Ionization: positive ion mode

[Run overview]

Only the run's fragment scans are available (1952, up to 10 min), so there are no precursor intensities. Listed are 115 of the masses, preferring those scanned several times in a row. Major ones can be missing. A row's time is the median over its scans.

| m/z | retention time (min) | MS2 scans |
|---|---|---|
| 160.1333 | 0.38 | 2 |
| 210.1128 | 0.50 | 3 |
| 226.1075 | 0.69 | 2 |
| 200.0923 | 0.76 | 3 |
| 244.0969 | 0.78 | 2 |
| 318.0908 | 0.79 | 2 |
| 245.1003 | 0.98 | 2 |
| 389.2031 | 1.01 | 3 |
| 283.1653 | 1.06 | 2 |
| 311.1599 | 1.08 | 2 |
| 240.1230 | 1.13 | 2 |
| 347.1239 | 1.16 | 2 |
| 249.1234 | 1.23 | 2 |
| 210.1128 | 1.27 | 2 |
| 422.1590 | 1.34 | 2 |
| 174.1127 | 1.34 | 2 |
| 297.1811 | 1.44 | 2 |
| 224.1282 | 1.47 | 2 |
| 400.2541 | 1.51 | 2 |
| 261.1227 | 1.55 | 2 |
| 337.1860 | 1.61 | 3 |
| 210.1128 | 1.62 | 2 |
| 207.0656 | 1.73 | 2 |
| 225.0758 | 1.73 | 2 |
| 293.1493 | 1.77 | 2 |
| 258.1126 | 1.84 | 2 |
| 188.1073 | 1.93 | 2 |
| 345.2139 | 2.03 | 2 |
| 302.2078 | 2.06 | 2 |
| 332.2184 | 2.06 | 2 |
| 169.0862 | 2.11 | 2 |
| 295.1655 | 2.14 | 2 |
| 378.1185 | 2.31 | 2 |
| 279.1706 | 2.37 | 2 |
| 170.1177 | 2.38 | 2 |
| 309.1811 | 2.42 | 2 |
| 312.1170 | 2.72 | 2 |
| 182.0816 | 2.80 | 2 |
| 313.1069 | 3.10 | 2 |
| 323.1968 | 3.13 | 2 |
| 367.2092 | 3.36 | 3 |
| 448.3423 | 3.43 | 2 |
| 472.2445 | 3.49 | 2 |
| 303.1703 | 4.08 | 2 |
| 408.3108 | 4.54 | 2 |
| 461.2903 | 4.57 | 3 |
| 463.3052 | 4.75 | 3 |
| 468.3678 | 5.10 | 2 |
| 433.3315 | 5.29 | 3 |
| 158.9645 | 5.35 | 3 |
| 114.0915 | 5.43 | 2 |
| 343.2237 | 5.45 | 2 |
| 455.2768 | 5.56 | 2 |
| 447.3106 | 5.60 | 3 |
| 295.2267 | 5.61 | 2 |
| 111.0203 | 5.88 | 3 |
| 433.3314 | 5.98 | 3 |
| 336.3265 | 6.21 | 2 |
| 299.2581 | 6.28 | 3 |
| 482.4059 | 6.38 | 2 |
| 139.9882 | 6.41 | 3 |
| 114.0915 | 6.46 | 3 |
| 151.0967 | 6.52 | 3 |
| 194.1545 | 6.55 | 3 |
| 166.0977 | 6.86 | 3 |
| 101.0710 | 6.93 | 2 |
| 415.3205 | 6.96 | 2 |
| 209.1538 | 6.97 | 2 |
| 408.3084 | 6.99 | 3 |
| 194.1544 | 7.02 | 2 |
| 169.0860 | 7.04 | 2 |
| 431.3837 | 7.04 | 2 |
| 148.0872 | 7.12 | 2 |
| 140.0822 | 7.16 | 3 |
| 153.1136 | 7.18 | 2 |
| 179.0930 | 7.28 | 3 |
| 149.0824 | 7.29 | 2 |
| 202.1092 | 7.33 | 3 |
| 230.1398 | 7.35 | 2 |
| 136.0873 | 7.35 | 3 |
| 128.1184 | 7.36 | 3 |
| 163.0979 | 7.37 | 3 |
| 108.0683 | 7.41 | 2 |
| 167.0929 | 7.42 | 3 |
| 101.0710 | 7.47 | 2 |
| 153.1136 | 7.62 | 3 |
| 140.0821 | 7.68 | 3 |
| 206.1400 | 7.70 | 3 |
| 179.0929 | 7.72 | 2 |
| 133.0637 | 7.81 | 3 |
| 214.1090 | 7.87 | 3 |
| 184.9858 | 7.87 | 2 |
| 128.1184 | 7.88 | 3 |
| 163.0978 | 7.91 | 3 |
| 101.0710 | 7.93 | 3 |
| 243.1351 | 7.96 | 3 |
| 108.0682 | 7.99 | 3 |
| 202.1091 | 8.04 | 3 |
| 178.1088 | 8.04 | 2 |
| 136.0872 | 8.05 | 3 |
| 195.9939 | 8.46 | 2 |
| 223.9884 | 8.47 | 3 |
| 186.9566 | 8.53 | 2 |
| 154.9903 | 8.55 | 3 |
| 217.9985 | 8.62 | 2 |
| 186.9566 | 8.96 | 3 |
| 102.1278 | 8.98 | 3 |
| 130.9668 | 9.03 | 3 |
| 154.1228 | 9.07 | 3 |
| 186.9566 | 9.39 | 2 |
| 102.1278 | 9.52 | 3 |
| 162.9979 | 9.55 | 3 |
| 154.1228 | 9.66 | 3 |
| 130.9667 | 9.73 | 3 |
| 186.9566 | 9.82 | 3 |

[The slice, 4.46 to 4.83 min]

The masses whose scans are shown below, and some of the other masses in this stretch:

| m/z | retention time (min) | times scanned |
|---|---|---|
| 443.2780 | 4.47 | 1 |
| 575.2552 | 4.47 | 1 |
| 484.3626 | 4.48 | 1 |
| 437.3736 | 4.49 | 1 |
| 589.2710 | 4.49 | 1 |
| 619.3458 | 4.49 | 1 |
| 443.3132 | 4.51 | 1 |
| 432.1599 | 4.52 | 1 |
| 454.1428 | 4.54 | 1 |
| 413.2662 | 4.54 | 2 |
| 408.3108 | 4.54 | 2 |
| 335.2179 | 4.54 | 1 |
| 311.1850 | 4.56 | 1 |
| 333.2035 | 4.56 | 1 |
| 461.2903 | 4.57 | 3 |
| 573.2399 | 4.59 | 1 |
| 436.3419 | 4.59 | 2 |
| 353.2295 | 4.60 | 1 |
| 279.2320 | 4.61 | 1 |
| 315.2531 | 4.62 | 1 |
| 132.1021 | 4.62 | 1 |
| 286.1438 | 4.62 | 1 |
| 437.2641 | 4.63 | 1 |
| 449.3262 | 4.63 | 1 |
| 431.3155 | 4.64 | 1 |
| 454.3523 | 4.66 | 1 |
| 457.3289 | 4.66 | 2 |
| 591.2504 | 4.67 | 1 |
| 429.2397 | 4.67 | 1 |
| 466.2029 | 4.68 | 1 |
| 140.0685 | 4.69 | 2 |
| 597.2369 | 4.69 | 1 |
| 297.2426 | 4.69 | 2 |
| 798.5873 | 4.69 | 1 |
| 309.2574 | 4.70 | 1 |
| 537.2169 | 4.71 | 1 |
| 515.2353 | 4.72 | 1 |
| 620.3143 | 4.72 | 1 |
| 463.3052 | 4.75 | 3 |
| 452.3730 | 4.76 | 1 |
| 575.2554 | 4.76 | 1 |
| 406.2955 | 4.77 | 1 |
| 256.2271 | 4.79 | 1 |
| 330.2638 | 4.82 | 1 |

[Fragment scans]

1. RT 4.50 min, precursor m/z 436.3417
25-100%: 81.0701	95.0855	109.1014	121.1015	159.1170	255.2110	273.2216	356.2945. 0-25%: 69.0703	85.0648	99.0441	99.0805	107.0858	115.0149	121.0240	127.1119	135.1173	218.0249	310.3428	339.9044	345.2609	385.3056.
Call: Tentative composition C26H46NO4+. Estimated probability 0.86.
Peaks:
  356.2945 = C24H38NO+
  273.2216 = C19H29O+ (C7H17NO3 lost)
  159.1170 = C12H15+
  135.1173 = C10H15+
  127.1119 = C8H15O+
  121.1015 = C9H13+
  109.1014 = C8H13+
  107.0858 = C8H11+
  99.0805 = C6H11O+
  99.0441 = C5H7O2+
  95.0855 = C7H11+
  85.0648 = C5H9O+
  81.0701 = C6H9+
  69.0703 = C5H9+

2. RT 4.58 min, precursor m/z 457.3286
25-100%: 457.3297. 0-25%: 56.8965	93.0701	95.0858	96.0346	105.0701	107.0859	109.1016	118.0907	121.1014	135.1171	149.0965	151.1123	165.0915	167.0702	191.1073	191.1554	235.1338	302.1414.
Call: Tentative composition C27H46NaO4+. A better scan would help confirm this. Estimated probability 0.69.
Candidates for C27H46O4 [M+Na]+, with the chance of each:
  Cc1c(C)c2c(c(C)c1O)CCC(C)(CCCC(C)CCCC(C)(O)CCC(C)O)O2 (in silico): 9%
  Cc1cc(O)cc2c1OC(C)(CCCC(C)CCCC(C)CCCC(CO)CO)CC2: 4%
  not listed: 87%
Peaks:
  457.3297 = C27H46NaO4+ (precursor)
  235.1338 = C14H19O3+
  191.1073 = C12H15O2+
  167.0702 = C9H11O3+
  165.0915 = C10H13O2+
  151.1123 = C10H15O+
  149.0965 = C10H13O+
  135.1171 = C10H15+
  121.1014 = C9H13+
  109.1016 = C8H13+
  107.0859 = C8H11+
  105.0701 = C8H9+
  95.0858 = C7H11+
  93.0701 = C7H9+

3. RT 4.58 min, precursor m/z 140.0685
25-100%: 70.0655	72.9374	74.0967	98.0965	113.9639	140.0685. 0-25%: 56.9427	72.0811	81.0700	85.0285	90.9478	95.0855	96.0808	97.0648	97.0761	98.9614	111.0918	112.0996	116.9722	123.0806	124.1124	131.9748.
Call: Fragments with one fitting formula: 72.0811 C4H10N+, 70.0655 C4H8N+. Possible markers: 70.0655 (proline immonium). No formula scored well. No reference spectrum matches.

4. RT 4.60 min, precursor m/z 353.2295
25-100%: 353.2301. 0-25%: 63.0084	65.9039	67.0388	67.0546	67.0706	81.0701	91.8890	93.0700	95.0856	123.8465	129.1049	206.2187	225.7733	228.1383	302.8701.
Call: Tentative composition C18H34NaO5+. A better scan would help confirm this.

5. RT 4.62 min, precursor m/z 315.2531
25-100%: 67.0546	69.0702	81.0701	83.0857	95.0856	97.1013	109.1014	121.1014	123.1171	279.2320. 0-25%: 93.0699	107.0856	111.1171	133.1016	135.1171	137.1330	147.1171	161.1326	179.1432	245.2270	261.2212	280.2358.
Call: Likely formula C18H34O4 ([M+H]+, ion C18H35O4+). Estimated probability 0.79.
Candidates for C18H34O4 [M+H]+, with the chance of each:
  18-hydroxy-(9,10)-epoxy-octadecanoate, O=C(O)CCCCCCCC1OC1CCCCCCCCO: 10%
  not listed: 90%
Peaks:
  279.2320 = C18H31O2+ (2 H2O lost)
  261.2212 = C18H29O+ (3 H2O lost)
  161.1326 = C12H17+
  147.1171 = C11H15+
  137.1330 = C10H17+ (C8H18O4 lost)
  135.1171 = C10H15+
  133.1016 = C10H13+
  123.1171 = C9H15+ (C9H20O4 lost)
  121.1014 = C9H13+
  111.1171 = C8H15+
  109.1014 = C8H13+
  107.0856 = C8H11+
  97.1013 = C7H13+
  95.0856 = C7H11+
  93.0699 = C7H9+
  83.0857 = C6H11+
  81.0701 = C6H9+
  69.0702 = C5H9+
  67.0546 = C5H7+

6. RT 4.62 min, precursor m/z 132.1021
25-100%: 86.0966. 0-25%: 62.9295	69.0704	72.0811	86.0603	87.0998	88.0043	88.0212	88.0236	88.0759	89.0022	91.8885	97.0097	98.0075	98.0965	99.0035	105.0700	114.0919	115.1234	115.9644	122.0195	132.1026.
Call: Tentatively Leucine, CC(C)CC(N)C(=O)O or a related isomer (C6H13NO2, [M+H]+). Estimated probability 0.68. Likely class: Carboxylic acids and derivatives.
Peaks:
  132.1026 = C6H14NO2+ (precursor)
  88.0759 = C4H10NO+ (C2H4O lost)
  86.0966 = C5H12N+ (CH2O2 lost)
  72.0811 = C4H10N+ (C2H4O2 lost)
  69.0704 = C5H9+ (CH5NO2 lost)

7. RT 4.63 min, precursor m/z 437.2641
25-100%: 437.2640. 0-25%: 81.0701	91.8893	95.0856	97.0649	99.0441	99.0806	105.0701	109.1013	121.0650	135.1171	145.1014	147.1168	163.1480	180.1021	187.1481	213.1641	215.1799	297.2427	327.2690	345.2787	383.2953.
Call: Fragments with one fitting formula: 163.1480 C12H19+, 147.1168 C11H15+, 145.1014 C11H13+, 135.1171 C10H15+, 121.0650 C8H9O+, 109.1013 C8H13+, 105.0701 C8H9+, 99.0806 C6H11O+, 99.0441 C5H7O2+, 97.0649 C6H9O+, 95.0856 C7H11+, 81.0701 C6H9+. No formula scored well. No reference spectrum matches.

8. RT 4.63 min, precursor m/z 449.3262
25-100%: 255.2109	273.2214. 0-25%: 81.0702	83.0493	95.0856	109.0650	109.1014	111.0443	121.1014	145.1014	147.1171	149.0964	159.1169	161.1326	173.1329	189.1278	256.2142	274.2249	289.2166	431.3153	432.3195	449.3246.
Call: Likely formula C27H44O5 ([M+H]+, ion C27H45O5+). Estimated probability 0.92.
Peaks:
  449.3246 = C27H45O5+ (precursor)
  431.3153 = C27H43O4+ (H2O lost)
  289.2166 = C19H29O2+ (C8H16O3 lost)
  273.2214 = C19H29O+ (C8H16O4 lost)
  255.2109 = C19H27+ (C8H18O5 lost)
  189.1278 = C13H17O+
  173.1329 = C13H17+
  161.1326 = C12H17+
  159.1169 = C12H15+
  149.0964 = C10H13O+
  147.1171 = C11H15+
  145.1014 = C11H13+
  121.1014 = C9H13+
  109.0650 = C7H9O+
  95.0856 = C7H11+
  83.0493 = C5H7O+
  81.0702 = C6H9+

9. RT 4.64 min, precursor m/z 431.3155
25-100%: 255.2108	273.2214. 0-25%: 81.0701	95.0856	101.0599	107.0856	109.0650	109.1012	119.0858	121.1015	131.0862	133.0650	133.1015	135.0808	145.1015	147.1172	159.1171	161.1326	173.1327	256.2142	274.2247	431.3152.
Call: Comes out with scan 8, and together they fit one molecule, C27H44O5, as [M+H]+ there and [M+H-H2O]+ here. That would make the ion C27H43O4+.
Peaks:
  431.3152 = C27H43O4+ (precursor)
  273.2214 = C19H29O+ (C8H14O3 lost)
  255.2108 = C19H27+ (C8H16O4 lost)
  173.1327 = C13H17+
  161.1326 = C12H17+
  159.1171 = C12H15+
  147.1172 = C11H15+
  145.1015 = C11H13+
  135.0808 = C9H11O+
  133.1015 = C10H13+
  133.0650 = C9H9O+
  131.0862 = C10H11+
  121.1015 = C9H13+
  119.0858 = C9H11+
  109.1012 = C8H13+
  109.0650 = C7H9O+
  107.0856 = C8H11+
  95.0856 = C7H11+
  81.0701 = C6H9+

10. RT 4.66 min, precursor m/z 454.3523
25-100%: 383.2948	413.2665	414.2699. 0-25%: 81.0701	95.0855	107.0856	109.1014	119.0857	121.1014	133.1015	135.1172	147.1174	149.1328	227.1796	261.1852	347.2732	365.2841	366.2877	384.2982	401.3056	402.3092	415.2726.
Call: Tentative composition C26H48NO5+. Another ion of the same compound would help confirm this. Some main peaks are unassigned, so the spectrum may be mixed.

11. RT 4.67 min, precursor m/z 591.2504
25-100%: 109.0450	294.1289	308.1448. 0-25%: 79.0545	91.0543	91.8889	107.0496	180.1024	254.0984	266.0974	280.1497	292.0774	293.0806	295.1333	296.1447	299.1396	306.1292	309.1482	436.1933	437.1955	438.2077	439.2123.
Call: Likely formula C33H35FN2O7 ([M+H]+, ion C33H36FN2O7+). Estimated probability 0.94.
Peaks:
  437.1955 = C26H29O6+ (C7H7FN2O lost)
  436.1933 = C26H27FNO4+ (C7H9NO3 lost)
  306.1292 = C20H17FNO+
  292.0774 = C18H11FNO2+
  280.1497 = C19H19FN+
  254.0984 = C16H13FNO+
  109.0450 = C7H6F+
  91.0543 = C7H7+

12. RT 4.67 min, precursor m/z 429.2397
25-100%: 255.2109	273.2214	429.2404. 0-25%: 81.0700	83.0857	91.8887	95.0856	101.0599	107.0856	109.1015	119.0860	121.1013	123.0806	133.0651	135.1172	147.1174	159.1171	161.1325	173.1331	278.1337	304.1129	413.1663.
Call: Fragments with one fitting formula: 161.1325 C12H17+, 159.1171 C12H15+, 147.1174 C11H15+, 135.1172 C10H15+, 123.0806 C8H11O+, 121.1013 C9H13+, 109.1015 C8H13+, 107.0856 C8H11+, 101.0599 C5H9O2+, 95.0856 C7H11+, 83.0857 C6H11+. Candidate ion formulas, none certain: C22H38O6P+ 0.47; C24H33N2O5+ 0.11. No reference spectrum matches.

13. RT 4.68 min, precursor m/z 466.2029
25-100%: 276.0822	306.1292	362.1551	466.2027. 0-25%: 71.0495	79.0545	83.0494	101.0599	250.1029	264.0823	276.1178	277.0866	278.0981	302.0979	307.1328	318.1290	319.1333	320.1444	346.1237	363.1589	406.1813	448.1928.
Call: Likely formula C27H28FNO5 ([M+H]+, ion C27H29FNO5+). Estimated probability 0.93.
Candidates, with the chance of each:
  CC(C)c1c(C(=O)O)c(-c2ccccc2)c(-c2ccc(F)cc2)n1CCC1CC(O)CC(=O)O1 as [M+H]+: 8%
  CC(C)n1c(CCC2CC(O)CC(=O)O2)c(-c2ccc(F)cc2)c(-c2ccccc2)c1C(=O)O as [M+H]+: 7%
  CC(C)c1c2c(c(-c3ccc(F)cc3)n1CCC(O)CC(O)CC(=O)O)-c1ccccc1C2=O as [M+H]+ (in silico): 7%
  CC(C)c1c(C(=O)O)c(-c2ccccc2)c(-c2ccc(F)cc2)n1CCC(O)CC(O)CC(=O)O as [M+H-H2O]+: 4%
  not listed: 74%
Peaks:
  466.2027 = C27H29FNO5+ (precursor)
  448.1928 = C27H27FNO4+ (H2O lost)
  406.1813 = C25H25FNO3+ (C2H4O2 lost)
  320.1444 = C21H19FNO+ (C6H10O4 lost)
  306.1292 = C20H17FNO+ (C7H12O4 lost)
  302.0979 = C20H13FNO+ (C7H16O4 lost)
  278.0981 = C18H13FNO+ (C9H16O4 lost)
  276.1178 = C19H15FN+ (C8H14O5 lost)
  276.0822 = C18H11FNO+ (C9H18O4 lost)
  264.0823 = C17H11FNO+
  250.1029 = C17H13FN+
  101.0599 = C5H9O2+
  83.0494 = C5H7O+
  71.0495 = C4H7O+

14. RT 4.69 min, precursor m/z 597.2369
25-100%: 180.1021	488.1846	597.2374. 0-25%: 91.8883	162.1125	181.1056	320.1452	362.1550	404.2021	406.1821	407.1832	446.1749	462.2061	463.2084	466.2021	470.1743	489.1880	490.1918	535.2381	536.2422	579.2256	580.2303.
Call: Tentatively ortho-Hydroxyatorvastatin, CC(C)c1c(C(=O)Nc2ccccc2O)c(-c2ccccc2)c(-c2ccc(F)cc2)n1CCC(O)CC(O)CC(=O)O or a related isomer (C33H35FN2O6, [M+Na]+). A better scan would help confirm this. Estimated probability 0.69.
Candidates for C33H35FN2O6 [M+Na]+, with the chance of each:
  ortho-Hydroxyatorvastatin, CC(C)c1c(C(=O)Nc2ccccc2O)c(-c2ccccc2)c(-c2ccc(F)cc2)n1CCC(O)CC(O)CC(=O)O: 27%
  CC(C)n1c(CCC(O)CC(O)CC(=O)O)c(-c2ccc(F)cc2)c(-c2ccccc2)c1C(=O)Nc1ccc(O)cc1: 3%
  not listed: 70%
Peaks:
  597.2374 = C33H35FN2NaO6+ (precursor)
  579.2256 = C33H33FN2NaO5+ (H2O lost)
  536.2422 = C32H35NNaO5+ (CFNO lost)
  535.2381 = C32H33FN2NaO3+ (CH2O3 lost)
  320.1452 = C21H19FNO+
  180.1021 = C10H14NO2+
  162.1125 = C7H16NO3+

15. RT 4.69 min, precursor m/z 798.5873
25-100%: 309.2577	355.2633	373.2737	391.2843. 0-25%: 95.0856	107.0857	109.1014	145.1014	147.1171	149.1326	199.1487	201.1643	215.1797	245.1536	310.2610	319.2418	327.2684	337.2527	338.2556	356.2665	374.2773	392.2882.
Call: [2M+NH4]+ of C24H38O4; best candidate, uncertain: 12-Ketolithocholic acid, CC(CCC(=O)O)C1CCC2C3CCC4CC(O)CCC4(C)C3CC(=O)C12C. Estimated probability 0.55. Likely class: Steroids and steroid derivatives. Another ion of the same compound would help confirm this.
Peaks:
  391.2843 = C24H39O4+
  373.2737 = C24H37O3+
  355.2633 = C24H35O2+
  337.2527 = C24H33O+
  319.2418 = C24H31+
  309.2577 = C23H33+
  245.1536 = C16H21O2+
  215.1797 = C16H23+
  201.1643 = C15H21+
  149.1326 = C11H17+
  145.1014 = C11H13+
  95.0856 = C7H11+

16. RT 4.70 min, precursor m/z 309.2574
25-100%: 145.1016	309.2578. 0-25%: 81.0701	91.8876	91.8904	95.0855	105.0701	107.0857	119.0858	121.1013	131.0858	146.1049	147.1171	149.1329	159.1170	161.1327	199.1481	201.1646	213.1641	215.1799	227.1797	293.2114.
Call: The ion is C23H33+. Possibly formed in the source. Estimated probability 0.92.
Peaks:
  309.2578 = C23H33+ (precursor)
  227.1797 = C17H23+ (C6H10 lost)
  215.1799 = C16H23+ (C7H10 lost)
  213.1641 = C16H21+ (C7H12 lost)
  201.1646 = C15H21+ (C8H12 lost)
  199.1481 = C15H19+ (C8H14 lost)
  161.1327 = C12H17+ (C11H16 lost)
  159.1170 = C12H15+ (C11H18 lost)
  149.1329 = C11H17+ (C12H16 lost)
  147.1171 = C11H15+ (C12H18 lost)
  145.1016 = C11H13+ (C12H20 lost)
  131.0858 = C10H11+ (C13H22 lost)
  121.1013 = C9H13+ (C14H20 lost)
  119.0858 = C9H11+ (C14H22 lost)
  107.0857 = C8H11+
  105.0701 = C8H9+
  95.0855 = C7H11+
  81.0701 = C6H9+

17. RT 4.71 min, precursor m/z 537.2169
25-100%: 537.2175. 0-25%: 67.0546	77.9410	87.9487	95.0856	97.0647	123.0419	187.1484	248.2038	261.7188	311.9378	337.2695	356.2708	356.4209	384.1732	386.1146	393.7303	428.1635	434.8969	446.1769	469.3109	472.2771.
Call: Likely formula C31H31FN2O4 ([M+Na]+, ion C31H31FN2NaO4+). Another ion of the same compound would help confirm this. Estimated probability 0.79.
Peaks:
  537.2175 = C31H31FN2NaO4+ (precursor)
  386.1146 = C25H17NNaO2+ (C6H14FNO2 lost)
  187.1484 = C14H19+
  123.0419 = C5H8NaO2+
  97.0647 = C6H9O+
  95.0856 = C7H11+
  67.0546 = C5H7+

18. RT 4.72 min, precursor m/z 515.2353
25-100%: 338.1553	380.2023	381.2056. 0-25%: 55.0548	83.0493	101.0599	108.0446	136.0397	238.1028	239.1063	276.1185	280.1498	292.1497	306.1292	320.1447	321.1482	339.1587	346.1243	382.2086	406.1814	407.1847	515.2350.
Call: Appears at about the same time as scan 17, and together they fit one molecule, C31H31FN2O4, as [M+Na]+ there and [M+H]+ here. The ion is then C31H32FN2O4+.
Candidates for C31H31FN2O4 [M+H]+, with the chance of each:
  CC(C)c1c(C(=O)Nc2ccc(O)cc2)c(-c2ccccc2)c(-c2ccc(F)cc2)n1CCCCC(=O)O (in silico): 16%
  not listed: 84%
Peaks:
  515.2350 = C31H32FN2O4+ (precursor)
  238.1028 = C16H13FN+
  108.0446 = C6H6NO+
  101.0599 = C5H9O2+

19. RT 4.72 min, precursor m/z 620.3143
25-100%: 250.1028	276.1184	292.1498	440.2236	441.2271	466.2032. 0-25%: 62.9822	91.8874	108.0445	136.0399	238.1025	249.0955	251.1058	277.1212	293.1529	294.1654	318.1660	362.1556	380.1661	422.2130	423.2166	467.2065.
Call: Likely formula C35H39FN2O6 ([M+NH4]+, ion C35H43FN3O6+). Estimated probability 0.93. Likely class: Pyrroles.
Candidates for C35H39FN2O6 [M+NH4]+, with the chance of each:
  CC(C)c1c(C(=O)Nc2ccc(CCO)cc2)c(-c2ccccc2)c(-c2ccc(F)cc2)n1CCC(O)CC(O)CC(=O)O: 29%
  CCOc1ccc(NC(=O)c2c(-c3ccccc3)c(-c3ccc(F)cc3)n(CCC(O)CC(O)CC(=O)O)c2C(C)C)cc1: 22%
  CC(C)c1c(C(=O)Nc2ccc(C(C)O)cc2)c(-c2ccccc2)c(-c2ccc(F)cc2)n1CCC(O)CC(O)CC(=O)O: 10%
  not listed: 39%
Peaks:
  466.2032 = C27H29FNO5+ (C8H14N2O lost)
  362.1556 = C23H21FNO2+
  294.1654 = C20H21FN+
  238.1025 = C16H13FN+
  108.0445 = C6H6NO+

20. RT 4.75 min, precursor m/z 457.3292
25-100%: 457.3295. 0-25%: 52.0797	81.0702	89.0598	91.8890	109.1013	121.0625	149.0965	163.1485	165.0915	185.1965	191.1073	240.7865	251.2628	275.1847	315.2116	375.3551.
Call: Tentative composition C27H46NaO4+. A better scan would help confirm this. Estimated probability 0.70.
Candidates for C27H46O4 [M+Na]+, with the chance of each:
  Cc1c(C)c2c(c(C)c1O)CCC(C)(CCCC(C)CCCC(C)(O)CCC(C)O)O2 (in silico): 9%
  Cc1cc(O)cc2c1OC(C)(CCCC(C)CCCC(C)CCCC(CO)CO)CC2: 4%
  not listed: 87%
Peaks:
  457.3295 = C27H46NaO4+ (precursor)
  191.1073 = C12H15O2+
  165.0915 = C10H13O2+
  163.1485 = C12H19+
  149.0965 = C10H13O+
  121.0625 = C6H10NaO+
  109.1013 = C8H13+
  81.0702 = C6H9+

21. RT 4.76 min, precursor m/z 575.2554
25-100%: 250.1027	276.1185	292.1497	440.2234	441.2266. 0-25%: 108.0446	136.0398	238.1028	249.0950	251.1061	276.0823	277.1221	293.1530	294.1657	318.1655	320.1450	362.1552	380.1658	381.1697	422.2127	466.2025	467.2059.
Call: Appears at about the same time as scan 14, and together they fit one molecule, C33H35FN2O6, as [M+Na]+ there and [M+H]+ here. From this scan alone: C33H35FN2O6, [M+H]+: para-Hydroxyatorvastatin or an isomer (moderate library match). Oc1ccc(NC(=O)c2c(-c3ccccc3)c(-c3ccc(F)cc3)n(CCC(O)CC(O)CC(=O)O)c2C(C)C)cc1 Ambiguous: ortho-Hydroxyatorvastatin (CC(C)c1c(C(=O)Nc2ccccc2O)c(-c2ccccc2)c(-c2ccc(F)cc2)n1CCC(O)CC(O)CC(=O)O) fits too.
Peaks:
  320.1450 = C21H19FNO+
  318.1655 = C22H21FN+
  294.1657 = C20H21FN+
  292.1497 = C20H19FN+
  276.1185 = C19H15FN+
  276.0823 = C18H11FNO+
  250.1027 = C17H13FN+
  238.1028 = C16H13FN+
  108.0446 = C6H6NO+

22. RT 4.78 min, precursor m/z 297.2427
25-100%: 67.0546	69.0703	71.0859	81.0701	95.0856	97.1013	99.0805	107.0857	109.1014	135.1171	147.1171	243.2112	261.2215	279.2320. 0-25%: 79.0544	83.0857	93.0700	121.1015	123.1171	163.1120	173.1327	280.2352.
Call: Appears at about the same time as scan 5, and the two masses fit one molecule, C18H34O4, as [M+H]+ there and [M+H-H2O]+ here. So this ion is probably C18H33O3+.
Peaks:
  279.2320 = C18H31O2+ (H2O lost)
  261.2215 = C18H29O+ (2 H2O lost)
  243.2112 = C18H27+ (3 H2O lost)
  163.1120 = C11H15O+
  147.1171 = C11H15+
  135.1171 = C10H15+ (C8H18O3 lost)
  123.1171 = C9H15+ (C9H18O3 lost)
  121.1015 = C9H13+ (C9H20O3 lost)
  109.1014 = C8H13+ (C10H20O3 lost)
  107.0857 = C8H11+ (C10H22O3 lost)
  99.0805 = C6H11O+ (C12H22O2 lost)
  97.1013 = C7H13+
  95.0856 = C7H11+
  93.0700 = C7H9+
  83.0857 = C6H11+
  81.0701 = C6H9+
  79.0544 = C6H7+
  71.0859 = C5H11+
  69.0703 = C5H9+
  67.0546 = C5H7+

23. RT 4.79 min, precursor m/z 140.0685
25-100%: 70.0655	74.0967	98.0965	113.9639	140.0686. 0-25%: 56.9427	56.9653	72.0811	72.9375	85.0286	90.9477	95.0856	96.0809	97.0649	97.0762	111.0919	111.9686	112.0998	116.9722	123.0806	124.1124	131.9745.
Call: Fragments with one fitting formula: 72.0811 C4H10N+, 70.0655 C4H8N+. Possible markers: 70.0655 (proline immonium). No formula scored well. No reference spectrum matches.

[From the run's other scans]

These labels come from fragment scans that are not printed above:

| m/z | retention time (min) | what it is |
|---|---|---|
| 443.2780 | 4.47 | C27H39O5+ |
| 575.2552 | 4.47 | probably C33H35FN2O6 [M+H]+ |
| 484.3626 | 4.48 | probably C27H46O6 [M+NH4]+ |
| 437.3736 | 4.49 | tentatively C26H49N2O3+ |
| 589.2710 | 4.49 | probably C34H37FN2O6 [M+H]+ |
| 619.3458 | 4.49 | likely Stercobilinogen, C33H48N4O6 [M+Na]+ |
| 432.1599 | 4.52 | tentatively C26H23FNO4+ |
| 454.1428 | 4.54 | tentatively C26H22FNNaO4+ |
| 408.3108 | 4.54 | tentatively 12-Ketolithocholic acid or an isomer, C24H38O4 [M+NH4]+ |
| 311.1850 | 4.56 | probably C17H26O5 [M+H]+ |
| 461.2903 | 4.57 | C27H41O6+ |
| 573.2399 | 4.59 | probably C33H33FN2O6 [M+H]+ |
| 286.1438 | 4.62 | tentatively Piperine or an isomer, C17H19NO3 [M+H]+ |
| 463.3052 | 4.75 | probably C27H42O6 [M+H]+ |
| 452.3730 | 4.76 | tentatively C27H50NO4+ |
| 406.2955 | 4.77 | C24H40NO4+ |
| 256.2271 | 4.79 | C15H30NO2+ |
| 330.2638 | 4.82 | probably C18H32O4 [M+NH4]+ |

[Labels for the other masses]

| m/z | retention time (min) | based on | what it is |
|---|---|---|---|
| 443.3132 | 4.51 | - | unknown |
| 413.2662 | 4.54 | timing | probably [M+Na]+ of the molecule that gives 408.3108 (tentatively 12-Ketolithocholic acid or an isomer) |
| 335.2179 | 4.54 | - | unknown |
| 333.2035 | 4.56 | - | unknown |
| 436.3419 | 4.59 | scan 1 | tentatively C26H46NO4+ |
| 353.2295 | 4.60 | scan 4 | tentatively C18H34NaO5+ |
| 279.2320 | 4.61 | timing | probably [M+H-2H2O]+ of the molecule that gives 315.2531 (C18H34O4) |
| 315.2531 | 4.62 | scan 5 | probably C18H34O4 [M+H]+ |
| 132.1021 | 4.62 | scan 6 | tentatively Leucine or an isomer, C6H13NO2 [M+H]+ |
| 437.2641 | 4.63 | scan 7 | unknown |
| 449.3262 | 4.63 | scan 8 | probably C27H44O5 [M+H]+ |
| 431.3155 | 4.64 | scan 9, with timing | probably [M+H-H2O]+ of the molecule that gives 449.3262 (C27H44O5) |
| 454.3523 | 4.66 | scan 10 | tentatively C26H48NO5+ (the spectrum may be mixed) |
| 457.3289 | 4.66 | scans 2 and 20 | tentatively C27H46NaO4+ |
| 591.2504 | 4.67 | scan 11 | probably C33H35FN2O7 [M+H]+ |
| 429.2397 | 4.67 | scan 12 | unknown |
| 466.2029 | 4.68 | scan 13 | probably C27H28FNO5 [M+H]+ |
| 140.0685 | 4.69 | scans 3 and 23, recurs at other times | unknown (perhaps background, or a peak's tail) |
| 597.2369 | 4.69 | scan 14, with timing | tentatively ortho-Hydroxyatorvastatin or an isomer, C33H35FN2O6 [M+Na]+, though it may just be [M+Na]+ of the molecule that gives 575.2554 (tentatively para-Hydroxyatorvastatin or an isomer) |
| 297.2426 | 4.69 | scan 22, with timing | probably [M+H-H2O]+ of the molecule that gives 315.2531 (C18H34O4) |
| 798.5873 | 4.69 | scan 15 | tentatively 12-Ketolithocholic acid, C24H38O4 [2M+NH4]+ |
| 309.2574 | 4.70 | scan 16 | probably C23H33+ |
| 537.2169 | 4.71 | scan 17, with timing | probably [M+Na]+ of the molecule that gives 515.2353 (C31H31FN2O4) |
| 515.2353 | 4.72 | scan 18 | probably C31H31FN2O4 [M+H]+ |
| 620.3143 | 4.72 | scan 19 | probably C35H39FN2O6 [M+NH4]+ |
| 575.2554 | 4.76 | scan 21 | tentatively para-Hydroxyatorvastatin or an isomer, C33H35FN2O6 [M+H]+ |

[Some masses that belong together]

- At 4.54 min, 2 masses probably come from one molecule, tentatively 12-Ketolithocholic acid or an isomer (C24H38O4): 408.3108 [M+NH4]+ and 413.2662 [M+Na]+.
- At 4.62 min, 3 masses probably come from one molecule, C18H34O4: 315.2531 [M+H]+, 297.2426 [M+H-H2O]+ and 279.2320 [M+H-2H2O]+.
- At 4.63 min, 2 masses probably come from one molecule, C27H44O5: 449.3262 [M+H]+ and 431.3155 [M+H-H2O]+.
- At 4.72 min, 2 masses probably come from one molecule, C31H31FN2O4: 515.2353 [M+H]+ and 537.2169 [M+Na]+.